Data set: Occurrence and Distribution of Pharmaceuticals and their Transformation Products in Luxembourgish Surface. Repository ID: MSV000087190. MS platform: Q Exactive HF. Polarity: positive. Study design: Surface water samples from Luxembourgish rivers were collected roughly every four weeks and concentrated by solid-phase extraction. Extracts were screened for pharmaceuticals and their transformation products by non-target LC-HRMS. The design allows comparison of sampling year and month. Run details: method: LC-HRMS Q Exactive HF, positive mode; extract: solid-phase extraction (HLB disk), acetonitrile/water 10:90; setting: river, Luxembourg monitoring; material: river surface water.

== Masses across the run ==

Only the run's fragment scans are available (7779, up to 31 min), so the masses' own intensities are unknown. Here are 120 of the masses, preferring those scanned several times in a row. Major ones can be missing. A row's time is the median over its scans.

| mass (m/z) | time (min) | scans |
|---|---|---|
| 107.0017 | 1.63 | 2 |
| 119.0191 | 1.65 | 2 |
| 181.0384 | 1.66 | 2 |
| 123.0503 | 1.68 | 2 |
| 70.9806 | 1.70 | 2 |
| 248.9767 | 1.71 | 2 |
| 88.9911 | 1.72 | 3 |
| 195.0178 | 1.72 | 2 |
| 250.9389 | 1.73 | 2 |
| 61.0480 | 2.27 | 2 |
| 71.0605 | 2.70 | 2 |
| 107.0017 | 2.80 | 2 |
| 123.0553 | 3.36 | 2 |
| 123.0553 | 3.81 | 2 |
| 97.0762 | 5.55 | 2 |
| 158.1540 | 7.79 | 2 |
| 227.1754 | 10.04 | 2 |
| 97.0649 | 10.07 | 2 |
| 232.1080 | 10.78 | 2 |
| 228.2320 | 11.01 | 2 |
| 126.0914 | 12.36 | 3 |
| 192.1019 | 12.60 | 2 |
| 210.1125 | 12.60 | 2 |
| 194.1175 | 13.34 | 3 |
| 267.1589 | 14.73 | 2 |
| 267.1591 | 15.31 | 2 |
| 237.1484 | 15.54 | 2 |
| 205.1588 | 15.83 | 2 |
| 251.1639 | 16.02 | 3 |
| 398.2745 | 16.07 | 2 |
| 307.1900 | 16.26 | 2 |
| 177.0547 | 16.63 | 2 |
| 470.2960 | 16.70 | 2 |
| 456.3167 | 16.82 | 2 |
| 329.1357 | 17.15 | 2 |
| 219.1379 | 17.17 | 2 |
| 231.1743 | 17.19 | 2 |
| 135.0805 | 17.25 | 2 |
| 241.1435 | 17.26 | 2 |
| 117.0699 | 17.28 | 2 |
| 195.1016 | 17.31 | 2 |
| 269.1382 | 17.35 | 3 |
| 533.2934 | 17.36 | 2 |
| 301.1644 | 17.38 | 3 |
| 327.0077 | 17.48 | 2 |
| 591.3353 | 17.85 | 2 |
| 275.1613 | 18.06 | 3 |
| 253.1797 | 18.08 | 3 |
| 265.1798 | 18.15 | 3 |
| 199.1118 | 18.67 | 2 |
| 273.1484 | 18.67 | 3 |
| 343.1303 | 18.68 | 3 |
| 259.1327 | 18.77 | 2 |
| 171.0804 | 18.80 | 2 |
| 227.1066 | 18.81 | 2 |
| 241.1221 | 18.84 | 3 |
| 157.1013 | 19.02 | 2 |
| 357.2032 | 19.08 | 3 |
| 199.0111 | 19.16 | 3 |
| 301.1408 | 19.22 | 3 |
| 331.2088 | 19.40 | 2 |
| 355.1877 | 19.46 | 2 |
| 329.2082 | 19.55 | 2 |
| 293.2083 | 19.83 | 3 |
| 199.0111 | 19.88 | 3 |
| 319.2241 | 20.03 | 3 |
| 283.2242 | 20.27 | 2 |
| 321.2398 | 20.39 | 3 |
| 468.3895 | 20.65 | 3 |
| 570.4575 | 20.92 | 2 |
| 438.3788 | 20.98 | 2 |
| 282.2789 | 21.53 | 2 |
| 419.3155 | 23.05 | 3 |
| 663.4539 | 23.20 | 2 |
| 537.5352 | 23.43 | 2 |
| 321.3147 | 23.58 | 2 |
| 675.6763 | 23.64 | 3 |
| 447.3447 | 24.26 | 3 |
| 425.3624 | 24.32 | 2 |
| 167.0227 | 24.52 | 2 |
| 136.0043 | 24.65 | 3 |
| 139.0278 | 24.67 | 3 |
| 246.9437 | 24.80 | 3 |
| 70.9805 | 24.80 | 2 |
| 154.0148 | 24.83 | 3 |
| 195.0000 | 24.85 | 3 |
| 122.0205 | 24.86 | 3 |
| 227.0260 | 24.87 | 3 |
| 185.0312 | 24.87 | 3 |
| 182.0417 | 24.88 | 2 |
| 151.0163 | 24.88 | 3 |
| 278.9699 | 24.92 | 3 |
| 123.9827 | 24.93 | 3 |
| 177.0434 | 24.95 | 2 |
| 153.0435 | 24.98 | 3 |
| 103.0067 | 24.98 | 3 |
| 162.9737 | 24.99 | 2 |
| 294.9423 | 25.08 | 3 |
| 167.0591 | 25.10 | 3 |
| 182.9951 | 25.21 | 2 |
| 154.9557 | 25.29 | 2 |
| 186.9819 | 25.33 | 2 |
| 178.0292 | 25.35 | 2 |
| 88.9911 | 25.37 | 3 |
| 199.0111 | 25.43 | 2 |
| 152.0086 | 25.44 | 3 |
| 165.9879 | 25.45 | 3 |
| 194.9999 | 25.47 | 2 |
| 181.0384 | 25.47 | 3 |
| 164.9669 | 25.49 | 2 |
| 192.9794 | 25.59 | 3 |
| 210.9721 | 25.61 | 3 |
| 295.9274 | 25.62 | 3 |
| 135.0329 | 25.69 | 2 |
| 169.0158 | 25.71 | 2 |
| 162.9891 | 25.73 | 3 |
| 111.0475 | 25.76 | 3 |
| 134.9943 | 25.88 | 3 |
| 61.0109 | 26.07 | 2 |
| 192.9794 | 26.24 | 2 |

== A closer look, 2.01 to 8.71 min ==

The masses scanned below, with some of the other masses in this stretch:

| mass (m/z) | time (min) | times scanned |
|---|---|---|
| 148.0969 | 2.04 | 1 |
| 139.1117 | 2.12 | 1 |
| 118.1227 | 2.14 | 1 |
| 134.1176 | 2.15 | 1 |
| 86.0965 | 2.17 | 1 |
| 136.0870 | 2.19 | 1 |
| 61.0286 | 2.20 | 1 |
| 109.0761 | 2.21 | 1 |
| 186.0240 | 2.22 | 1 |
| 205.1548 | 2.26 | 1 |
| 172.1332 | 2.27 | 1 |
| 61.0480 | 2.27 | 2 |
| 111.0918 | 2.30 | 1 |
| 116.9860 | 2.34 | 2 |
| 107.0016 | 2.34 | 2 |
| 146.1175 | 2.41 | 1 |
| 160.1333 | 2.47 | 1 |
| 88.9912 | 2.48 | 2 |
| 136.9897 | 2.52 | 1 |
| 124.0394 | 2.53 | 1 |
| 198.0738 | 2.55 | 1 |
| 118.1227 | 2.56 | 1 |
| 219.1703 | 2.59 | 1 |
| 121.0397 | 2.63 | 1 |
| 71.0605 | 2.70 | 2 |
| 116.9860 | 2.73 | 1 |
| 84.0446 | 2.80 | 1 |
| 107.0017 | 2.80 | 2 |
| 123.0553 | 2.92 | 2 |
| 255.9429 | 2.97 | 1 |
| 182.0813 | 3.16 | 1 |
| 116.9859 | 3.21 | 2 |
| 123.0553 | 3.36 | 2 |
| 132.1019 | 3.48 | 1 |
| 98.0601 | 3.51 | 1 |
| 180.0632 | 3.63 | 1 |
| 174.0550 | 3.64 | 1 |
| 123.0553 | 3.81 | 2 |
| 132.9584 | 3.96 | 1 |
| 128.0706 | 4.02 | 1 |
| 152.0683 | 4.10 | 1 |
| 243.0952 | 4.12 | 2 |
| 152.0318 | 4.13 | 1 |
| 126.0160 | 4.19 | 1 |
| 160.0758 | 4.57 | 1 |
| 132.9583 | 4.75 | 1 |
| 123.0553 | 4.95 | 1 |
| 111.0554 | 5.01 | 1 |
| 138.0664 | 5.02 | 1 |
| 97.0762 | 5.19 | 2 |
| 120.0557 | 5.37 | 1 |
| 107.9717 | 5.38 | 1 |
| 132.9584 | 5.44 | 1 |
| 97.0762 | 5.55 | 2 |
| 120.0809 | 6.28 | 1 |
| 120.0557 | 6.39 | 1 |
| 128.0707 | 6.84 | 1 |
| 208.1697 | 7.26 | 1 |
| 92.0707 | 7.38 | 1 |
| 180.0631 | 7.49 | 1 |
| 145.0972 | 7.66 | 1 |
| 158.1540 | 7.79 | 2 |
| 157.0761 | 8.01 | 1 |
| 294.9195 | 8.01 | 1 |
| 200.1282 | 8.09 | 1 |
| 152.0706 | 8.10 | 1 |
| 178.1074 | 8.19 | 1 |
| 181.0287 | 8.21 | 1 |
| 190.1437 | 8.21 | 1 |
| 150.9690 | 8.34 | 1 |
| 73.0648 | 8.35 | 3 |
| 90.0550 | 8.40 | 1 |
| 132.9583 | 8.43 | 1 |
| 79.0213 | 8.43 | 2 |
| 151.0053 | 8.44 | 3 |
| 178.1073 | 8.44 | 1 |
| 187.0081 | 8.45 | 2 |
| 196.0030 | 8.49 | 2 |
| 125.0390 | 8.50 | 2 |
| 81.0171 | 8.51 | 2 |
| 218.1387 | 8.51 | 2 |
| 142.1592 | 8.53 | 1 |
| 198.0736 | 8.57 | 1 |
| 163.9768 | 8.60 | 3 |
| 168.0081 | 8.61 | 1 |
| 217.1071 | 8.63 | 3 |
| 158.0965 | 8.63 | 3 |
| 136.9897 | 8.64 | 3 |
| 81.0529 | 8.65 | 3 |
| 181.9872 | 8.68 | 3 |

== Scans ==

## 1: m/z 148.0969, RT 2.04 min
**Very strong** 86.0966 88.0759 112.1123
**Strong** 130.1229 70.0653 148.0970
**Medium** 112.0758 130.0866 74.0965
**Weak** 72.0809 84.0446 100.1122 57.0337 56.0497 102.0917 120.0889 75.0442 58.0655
Composition C6H14NO3+; not identified further. (p = 1.00). Class: Carboxylic acids and derivatives.
Annotated peaks: 148.0970 precursor | 130.0866 C6H12NO2+ loss of H2O | 112.0758 C6H10NO+ loss of 2 H2O | 88.0759 C4H10NO+ loss of C2H4O2 | 86.0966 C5H12N+ loss of CH2O3 | 84.0446 C4H6NO+ | 74.0965 C4H12N+ loss of C2H2O3 | 72.0809 C4H10N+ loss of C2H4O3 | 70.0653 C4H8N+ loss of C2H6O3

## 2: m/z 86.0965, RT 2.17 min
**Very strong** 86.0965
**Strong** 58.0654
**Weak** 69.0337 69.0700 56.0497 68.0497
C5H12N+; most likely C5H11N as [M+H]+. No structure assigned. (p = 0.90).
Candidates for C5H11N [M+H]+, with the chance of each: 2-ethyl-2-methylaziridine, CCC1(C)CN1 (14%) | N-ethylcyclopropanamine, CCNC1CC1 (6%) | 2-ethyl-3-methylaziridine, CCC1NC1C (5%) | not listed (75%)
Annotated peaks: 86.0965 precursor | 69.0700 C5H9+ loss of NH3 | 58.0654 C3H8N+ loss of C2H4

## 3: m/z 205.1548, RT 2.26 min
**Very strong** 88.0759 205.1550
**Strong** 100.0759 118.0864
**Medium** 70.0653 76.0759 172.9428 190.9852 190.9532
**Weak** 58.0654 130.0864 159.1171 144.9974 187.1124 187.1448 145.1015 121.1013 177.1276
C9H21N2O3+; most likely C9H20N2O3 as [M+H]+. No structure assigned. (p = 0.99).
Annotated peaks: 205.1550 precursor | 118.0864 C5H12NO2+ loss of C4H9NO | 100.0759 C5H10NO+ loss of C4H11NO2 | 88.0759 C4H10NO+ loss of C5H11NO2 | 76.0759 C3H10NO+ loss of C6H11NO2 | 70.0653 C4H8N+ loss of C5H13NO3 | 58.0654 C3H8N+ loss of C6H13NO3

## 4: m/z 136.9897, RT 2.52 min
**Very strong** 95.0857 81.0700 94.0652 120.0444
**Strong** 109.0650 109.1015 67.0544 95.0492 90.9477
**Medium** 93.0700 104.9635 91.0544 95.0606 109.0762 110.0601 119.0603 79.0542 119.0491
Reads as iron adduct ion (FeC2H9O3+). A better scan would help confirm this. (p = 0.95)

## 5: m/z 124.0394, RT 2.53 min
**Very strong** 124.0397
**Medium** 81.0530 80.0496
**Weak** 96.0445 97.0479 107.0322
Composition C6H6NO2+; not identified further.

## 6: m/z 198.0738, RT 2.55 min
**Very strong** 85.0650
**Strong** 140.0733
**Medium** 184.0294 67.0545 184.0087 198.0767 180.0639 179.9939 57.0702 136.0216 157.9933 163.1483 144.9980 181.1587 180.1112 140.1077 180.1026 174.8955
Ion formula probably C7H13NNaO4+. (p = 0.59).
Annotated peaks: 180.0639 C7H11NNaO3+ loss of H2O | 85.0650 C5H9O+ loss of C2H4NNaO3 | 67.0545 C5H7+ loss of C2H6NNaO4 | 57.0702 C4H9+ loss of C3H4NNaO4

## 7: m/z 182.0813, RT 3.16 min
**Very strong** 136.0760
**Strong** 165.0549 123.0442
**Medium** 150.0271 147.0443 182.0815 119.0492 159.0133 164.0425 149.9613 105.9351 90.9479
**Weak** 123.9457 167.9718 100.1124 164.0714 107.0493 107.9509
[M+H]+ of C9H11NO3: Tyrosine, NC(Cc1ccc(O)cc1)C(=O)O. (p = 0.96). Class: Carboxylic acids and derivatives.
Candidates for C9H11NO3 [M+H]+, with the chance of each: Tyrosine, NC(Cc1ccc(O)cc1)C(=O)O (96%) | not listed (4%)
Annotated peaks: 182.0815 precursor | 165.0549 C9H9O3+ loss of NH3 | 147.0443 C9H7O2+ loss of H2O + NH3 | 136.0760 C8H10NO+ tyrosine immonium | 123.0442 C7H7O2+ loss of C2H5NO | 119.0492 C8H7O+ loss of CH5NO2

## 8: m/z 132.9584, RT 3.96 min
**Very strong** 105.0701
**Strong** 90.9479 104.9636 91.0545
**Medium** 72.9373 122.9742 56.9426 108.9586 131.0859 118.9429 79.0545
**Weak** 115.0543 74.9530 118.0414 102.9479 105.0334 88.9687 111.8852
Reads as inorganic or metal-containing ion. (p = 0.80)

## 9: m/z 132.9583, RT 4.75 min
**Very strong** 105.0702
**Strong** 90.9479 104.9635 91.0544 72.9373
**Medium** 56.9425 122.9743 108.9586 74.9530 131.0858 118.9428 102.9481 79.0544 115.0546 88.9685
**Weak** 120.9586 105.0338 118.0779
Reads as inorganic or metal-containing ion. (p = 0.80)

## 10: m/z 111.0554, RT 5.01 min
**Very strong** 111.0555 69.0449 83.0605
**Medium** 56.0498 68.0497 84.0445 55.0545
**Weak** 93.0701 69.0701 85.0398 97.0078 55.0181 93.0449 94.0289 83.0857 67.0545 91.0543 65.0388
Composition C5H7N2O+; not identified further. (p = 1.00).
Annotated peaks: 111.0555 precursor | 84.0445 C4H6NO+ loss of HCN | 83.0605 C4H7N2+ loss of CO | 69.0449 C3H5N2+ loss of C2H2O | 68.0497 C4H6N+ loss of HNCO | 56.0498 C3H6N+ loss of C2HNO | 55.0545 C4H7+ loss of CN2O

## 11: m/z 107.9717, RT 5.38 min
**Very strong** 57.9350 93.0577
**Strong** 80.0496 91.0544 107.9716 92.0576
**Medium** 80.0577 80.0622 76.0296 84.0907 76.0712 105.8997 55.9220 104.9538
Reads as nickel adduct ion (NiCH6O2+). (p = 0.81)

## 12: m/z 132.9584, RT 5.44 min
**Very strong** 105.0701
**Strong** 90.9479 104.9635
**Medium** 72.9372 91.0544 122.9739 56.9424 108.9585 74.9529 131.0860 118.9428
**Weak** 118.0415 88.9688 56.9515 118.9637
Reads as inorganic or metal-containing ion. (p = 0.80)

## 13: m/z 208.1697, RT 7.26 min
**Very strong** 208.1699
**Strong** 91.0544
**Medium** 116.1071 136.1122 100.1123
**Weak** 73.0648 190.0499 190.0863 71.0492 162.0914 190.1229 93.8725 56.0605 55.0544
Composition C13H22NO+; not identified further. (p = 1.00). Class: Benzene and substituted derivatives.
Candidates for C13H22NO [M]+, with the chance of each: C[N+](C)(CCCCO)Cc1ccccc1 (in silico) (14%) | CCC(O)C[N+](C)(C)Cc1ccccc1 (in silico) (8%) | not listed (78%)
Annotated peaks: 208.1699 precursor | 136.1122 C9H14N+ loss of C4H8O | 116.1071 C6H14NO+ loss of C7H8 | 100.1123 C6H14N+ loss of C7H8O | 91.0544 C7H7+ loss of C6H15NO | 73.0648 C4H9O+ loss of C9H13N

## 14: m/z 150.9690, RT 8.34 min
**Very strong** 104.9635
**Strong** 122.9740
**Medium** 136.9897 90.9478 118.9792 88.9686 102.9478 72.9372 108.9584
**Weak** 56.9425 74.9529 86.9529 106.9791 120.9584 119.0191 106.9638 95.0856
Reads as inorganic or metal-containing ion. (p = 0.80)

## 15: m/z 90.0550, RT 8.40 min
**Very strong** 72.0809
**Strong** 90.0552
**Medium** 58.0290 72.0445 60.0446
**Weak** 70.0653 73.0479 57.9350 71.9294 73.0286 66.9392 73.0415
C3H8NO2+; most likely C3H7NO2 as [M+H]+. No structure assigned.

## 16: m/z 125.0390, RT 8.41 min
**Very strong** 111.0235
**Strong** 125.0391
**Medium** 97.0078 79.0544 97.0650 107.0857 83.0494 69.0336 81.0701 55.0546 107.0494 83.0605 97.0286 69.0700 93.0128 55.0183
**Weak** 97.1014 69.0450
Precursor loses C2H4 to 97.0078. Formula: undetermined. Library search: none.

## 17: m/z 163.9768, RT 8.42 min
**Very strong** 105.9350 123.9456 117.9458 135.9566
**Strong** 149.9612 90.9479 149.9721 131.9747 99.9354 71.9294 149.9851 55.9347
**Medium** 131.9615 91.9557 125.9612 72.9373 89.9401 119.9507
Reads as inorganic or metal-containing ion. (p = 0.80)

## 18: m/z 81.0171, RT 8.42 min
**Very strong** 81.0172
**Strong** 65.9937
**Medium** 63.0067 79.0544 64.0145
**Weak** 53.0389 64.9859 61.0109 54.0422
Precursor loses H2O to 63.0067. Formula: undetermined. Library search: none.

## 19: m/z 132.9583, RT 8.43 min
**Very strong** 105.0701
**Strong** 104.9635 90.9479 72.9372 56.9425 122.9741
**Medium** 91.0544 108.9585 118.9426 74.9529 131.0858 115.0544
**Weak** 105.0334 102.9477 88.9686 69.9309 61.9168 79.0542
Reads as inorganic or metal-containing ion. (p = 0.80)

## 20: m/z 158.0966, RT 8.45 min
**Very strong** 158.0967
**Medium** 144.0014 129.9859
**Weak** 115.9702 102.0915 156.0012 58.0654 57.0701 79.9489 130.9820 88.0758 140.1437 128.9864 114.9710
Formula: undetermined. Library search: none.

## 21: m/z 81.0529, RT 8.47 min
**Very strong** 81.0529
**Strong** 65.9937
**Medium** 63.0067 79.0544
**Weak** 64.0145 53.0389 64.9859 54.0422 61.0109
Ion formula probably C5H6N+. The selected precursor is its M+1 isotope peak.

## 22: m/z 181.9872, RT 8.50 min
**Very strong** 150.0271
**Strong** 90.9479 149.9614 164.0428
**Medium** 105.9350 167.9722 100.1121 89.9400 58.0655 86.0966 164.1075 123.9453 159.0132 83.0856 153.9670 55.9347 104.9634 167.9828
Reads as inorganic or metal-containing ion. (p = 0.80)

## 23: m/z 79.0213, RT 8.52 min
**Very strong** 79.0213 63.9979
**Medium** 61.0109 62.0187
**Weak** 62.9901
[M+H]+ of C2H6OS: Dimethyl sulfoxide, C[S+](C)[O-]. (p = 0.90).
Candidates for C2H6OS [M+H]+, with the chance of each: Dimethyl sulfoxide, C[S+](C)[O-] (90%) | not listed (10%)
Annotated peaks: 79.0213 precursor | 61.0109 C2H5S+ loss of H2O

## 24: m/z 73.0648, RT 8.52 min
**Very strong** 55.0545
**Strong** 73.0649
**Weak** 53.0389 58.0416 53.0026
C4H9O+; most likely C4H8O as [M+H]+. No structure assigned. (p = 0.95). Class: Organooxygen compounds.
Candidates for C4H8O [M+H]+, with the chance of each: Butanone, CCC(C)=O (47%) | 2-methylpropanal, CC(C)C=O (11%) | not listed (42%)
Annotated peaks: 73.0649 precursor | 55.0545 C4H7+ loss of H2O

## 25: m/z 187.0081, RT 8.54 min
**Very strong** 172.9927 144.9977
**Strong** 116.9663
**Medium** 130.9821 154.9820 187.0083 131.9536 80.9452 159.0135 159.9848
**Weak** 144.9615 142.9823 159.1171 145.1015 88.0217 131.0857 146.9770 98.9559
Precursor loses CH4O to 154.9820, C2H2O to 144.9977. Formula: undetermined. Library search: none.

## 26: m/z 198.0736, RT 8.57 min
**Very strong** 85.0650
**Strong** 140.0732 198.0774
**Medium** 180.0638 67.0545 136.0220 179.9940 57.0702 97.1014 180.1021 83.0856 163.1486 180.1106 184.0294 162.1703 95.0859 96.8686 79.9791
Ion formula probably C7H13NNaO4+. (p = 0.59).
Annotated peaks: 180.0638 C7H11NNaO3+ loss of H2O | 95.0859 C7H11+ loss of H2NNaO4 | 85.0650 C5H9O+ loss of C2H4NNaO3 | 83.0856 C6H11+ loss of CH2NNaO4 | 67.0545 C5H7+ loss of C2H6NNaO4 | 57.0702 C4H9+ loss of C3H4NNaO4

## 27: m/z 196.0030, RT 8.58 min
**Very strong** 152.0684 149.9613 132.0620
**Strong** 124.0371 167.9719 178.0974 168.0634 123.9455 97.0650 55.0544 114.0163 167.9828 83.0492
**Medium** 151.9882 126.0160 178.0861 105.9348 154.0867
Reads as iron adduct ion (FeC4H12O5+). A better scan would help confirm this. (p = 0.95)

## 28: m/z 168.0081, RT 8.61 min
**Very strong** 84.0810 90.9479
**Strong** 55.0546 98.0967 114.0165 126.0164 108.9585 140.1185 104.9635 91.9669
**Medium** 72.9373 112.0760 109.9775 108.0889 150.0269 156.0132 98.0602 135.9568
Reads as inorganic or metal-containing ion. A better scan would help confirm this. (p = 0.78)

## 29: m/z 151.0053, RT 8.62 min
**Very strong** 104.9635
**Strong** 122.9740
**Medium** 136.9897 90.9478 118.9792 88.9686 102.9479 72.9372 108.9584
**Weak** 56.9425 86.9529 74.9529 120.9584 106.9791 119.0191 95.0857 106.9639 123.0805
Reads as inorganic or metal-containing ion. (p = 0.80)

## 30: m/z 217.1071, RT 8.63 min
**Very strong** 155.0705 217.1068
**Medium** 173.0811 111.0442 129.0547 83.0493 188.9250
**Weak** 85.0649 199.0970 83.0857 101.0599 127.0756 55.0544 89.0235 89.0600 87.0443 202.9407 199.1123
Tentatively Lactone G (AA-DEG), O=C1CCCCC(=O)OCCOCCO1 or a related isomer (C10H16O5, [M+H]+). (p = 0.61).
Candidates for C10H16O5 [M+H]+, with the chance of each: Lactone G (AA-DEG), O=C1CCCCC(=O)OCCOCCO1 (46%) | not listed (54%)
Annotated peaks: 217.1068 precursor | 199.0970 C10H15O4+ loss of H2O | 173.0811 C8H13O4+ loss of C2H4O | 155.0705 C8H11O3+ loss of C2H6O2 | 129.0547 C6H9O3+ loss of C4H8O2 | 111.0442 C6H7O2+ loss of C4H10O3 | 101.0599 C5H9O2+ loss of C5H8O3 | 85.0649 C5H9O+ loss of C5H8O4 | 83.0857 C6H11+ loss of C4H6O5 | 83.0493 C5H7O+ loss of C5H10O4

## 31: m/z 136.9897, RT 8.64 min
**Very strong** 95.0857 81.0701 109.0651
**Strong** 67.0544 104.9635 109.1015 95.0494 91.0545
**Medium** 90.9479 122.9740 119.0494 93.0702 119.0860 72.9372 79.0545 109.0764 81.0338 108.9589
Reads as iron adduct ion (FeC2H9O3+). A better scan would help confirm this. (p = 0.95)

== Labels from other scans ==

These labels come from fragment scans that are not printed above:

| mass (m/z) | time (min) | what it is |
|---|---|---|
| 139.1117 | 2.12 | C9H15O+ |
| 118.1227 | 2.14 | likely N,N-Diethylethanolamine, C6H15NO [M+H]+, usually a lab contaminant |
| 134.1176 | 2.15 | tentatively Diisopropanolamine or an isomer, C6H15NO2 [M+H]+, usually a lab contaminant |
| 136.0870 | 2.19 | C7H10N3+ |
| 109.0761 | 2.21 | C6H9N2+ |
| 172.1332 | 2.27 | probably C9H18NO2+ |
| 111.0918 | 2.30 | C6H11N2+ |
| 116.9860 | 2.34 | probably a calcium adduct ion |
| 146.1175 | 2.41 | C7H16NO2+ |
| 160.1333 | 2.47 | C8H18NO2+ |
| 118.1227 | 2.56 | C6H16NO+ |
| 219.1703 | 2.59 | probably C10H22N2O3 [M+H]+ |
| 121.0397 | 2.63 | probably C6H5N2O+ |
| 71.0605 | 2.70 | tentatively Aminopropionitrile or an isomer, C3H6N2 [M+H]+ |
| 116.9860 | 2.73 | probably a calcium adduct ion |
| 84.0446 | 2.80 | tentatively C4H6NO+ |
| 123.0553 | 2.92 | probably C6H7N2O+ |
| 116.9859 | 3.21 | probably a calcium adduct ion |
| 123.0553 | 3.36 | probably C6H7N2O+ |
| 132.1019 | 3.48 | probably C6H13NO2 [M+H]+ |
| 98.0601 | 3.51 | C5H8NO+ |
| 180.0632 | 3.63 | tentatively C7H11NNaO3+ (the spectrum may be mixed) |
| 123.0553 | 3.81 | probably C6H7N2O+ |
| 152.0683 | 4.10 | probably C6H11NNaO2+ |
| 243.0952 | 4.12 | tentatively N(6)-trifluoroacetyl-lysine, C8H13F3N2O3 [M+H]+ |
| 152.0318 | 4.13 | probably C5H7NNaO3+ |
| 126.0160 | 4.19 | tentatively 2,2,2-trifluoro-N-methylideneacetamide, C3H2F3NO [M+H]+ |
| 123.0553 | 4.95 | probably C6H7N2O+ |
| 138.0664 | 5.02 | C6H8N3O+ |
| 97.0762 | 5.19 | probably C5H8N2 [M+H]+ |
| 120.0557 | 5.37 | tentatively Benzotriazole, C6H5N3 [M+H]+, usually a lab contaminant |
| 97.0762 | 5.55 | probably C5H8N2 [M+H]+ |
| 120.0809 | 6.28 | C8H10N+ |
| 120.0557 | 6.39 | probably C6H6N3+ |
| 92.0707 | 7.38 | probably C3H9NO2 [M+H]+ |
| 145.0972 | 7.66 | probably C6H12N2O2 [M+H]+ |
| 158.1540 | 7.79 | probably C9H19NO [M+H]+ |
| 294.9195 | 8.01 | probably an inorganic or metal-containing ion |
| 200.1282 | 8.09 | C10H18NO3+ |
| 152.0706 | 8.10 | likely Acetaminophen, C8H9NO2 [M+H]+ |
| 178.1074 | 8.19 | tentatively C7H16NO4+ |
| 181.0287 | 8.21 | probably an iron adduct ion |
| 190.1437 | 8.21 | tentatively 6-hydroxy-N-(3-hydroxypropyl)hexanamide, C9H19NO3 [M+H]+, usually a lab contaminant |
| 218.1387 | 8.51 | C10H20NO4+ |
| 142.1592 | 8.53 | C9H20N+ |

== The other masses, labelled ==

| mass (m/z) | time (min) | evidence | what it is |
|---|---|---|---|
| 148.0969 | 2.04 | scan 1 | C6H14NO3+ |
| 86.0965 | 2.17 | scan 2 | probably C5H11N [M+H]+ |
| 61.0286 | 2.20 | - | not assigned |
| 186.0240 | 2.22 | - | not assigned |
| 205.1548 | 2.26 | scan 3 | probably C9H20N2O3 [M+H]+ |
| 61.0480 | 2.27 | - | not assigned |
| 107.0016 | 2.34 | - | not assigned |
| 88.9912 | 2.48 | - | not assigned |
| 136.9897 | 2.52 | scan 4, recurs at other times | probably an iron adduct ion (perhaps background, or a peak's tail) |
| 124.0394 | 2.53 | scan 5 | probably C6H6NO2+ |
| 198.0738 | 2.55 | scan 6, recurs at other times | tentatively C7H13NNaO4+ (perhaps background, or a peak's tail) |
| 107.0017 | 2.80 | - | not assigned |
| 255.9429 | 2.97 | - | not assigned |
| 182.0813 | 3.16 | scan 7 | Tyrosine, C9H11NO3 [M+H]+ |
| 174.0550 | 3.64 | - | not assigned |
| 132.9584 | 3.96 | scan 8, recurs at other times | probably an inorganic or metal-containing ion (perhaps background, or a peak's tail) |
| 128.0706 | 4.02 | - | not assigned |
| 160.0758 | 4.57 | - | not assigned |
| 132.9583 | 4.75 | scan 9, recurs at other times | probably an inorganic or metal-containing ion (perhaps background, or a peak's tail) |
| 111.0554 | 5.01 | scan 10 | C5H7N2O+ |
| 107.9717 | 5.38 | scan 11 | probably a nickel adduct ion |
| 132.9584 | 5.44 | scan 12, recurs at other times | probably an inorganic or metal-containing ion (perhaps background, or a peak's tail) |
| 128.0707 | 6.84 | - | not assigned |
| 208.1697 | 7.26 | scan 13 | C13H22NO+ |
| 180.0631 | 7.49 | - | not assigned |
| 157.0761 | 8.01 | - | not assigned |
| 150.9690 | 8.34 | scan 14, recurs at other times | probably an inorganic or metal-containing ion (perhaps background, or a peak's tail) |
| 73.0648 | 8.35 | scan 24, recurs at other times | probably C4H8O [M+H]+ (perhaps background, or a peak's tail) |
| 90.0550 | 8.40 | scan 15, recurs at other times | probably C3H7NO2 [M+H]+ (perhaps background, or a peak's tail) |
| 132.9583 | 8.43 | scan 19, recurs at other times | probably an inorganic or metal-containing ion (perhaps background, or a peak's tail) |
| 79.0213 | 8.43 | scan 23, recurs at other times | Dimethyl sulfoxide, C2H6OS [M+H]+, usually a lab contaminant (perhaps background, or a peak's tail) |
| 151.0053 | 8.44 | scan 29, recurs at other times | probably an inorganic or metal-containing ion (perhaps background, or a peak's tail) |
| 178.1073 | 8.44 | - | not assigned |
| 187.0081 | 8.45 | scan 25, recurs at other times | not assigned (perhaps background, or a peak's tail) |
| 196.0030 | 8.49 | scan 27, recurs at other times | probably an iron adduct ion (perhaps background, or a peak's tail) |
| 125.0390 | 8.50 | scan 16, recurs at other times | not assigned (perhaps background, or a peak's tail) |
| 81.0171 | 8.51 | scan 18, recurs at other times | not assigned (perhaps background, or a peak's tail) |
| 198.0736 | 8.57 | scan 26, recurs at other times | tentatively C7H13NNaO4+ (perhaps background, or a peak's tail) |
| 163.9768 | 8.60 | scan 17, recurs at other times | probably an inorganic or metal-containing ion (perhaps background, or a peak's tail) |
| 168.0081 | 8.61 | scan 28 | probably an inorganic or metal-containing ion |
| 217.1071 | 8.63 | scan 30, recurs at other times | tentatively Lactone G (AA-DEG) or an isomer, C10H16O5 [M+H]+, usually a lab contaminant (perhaps background, or a peak's tail) |
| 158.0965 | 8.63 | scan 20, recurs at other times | not assigned (perhaps background, or a peak's tail) |
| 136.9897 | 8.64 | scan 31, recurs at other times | probably an iron adduct ion (perhaps background, or a peak's tail) |
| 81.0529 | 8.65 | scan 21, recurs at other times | perhaps an isotope peak of C5H6N+ (perhaps background, or a peak's tail) |
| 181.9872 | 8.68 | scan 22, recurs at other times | probably an inorganic or metal-containing ion (perhaps background, or a peak's tail) |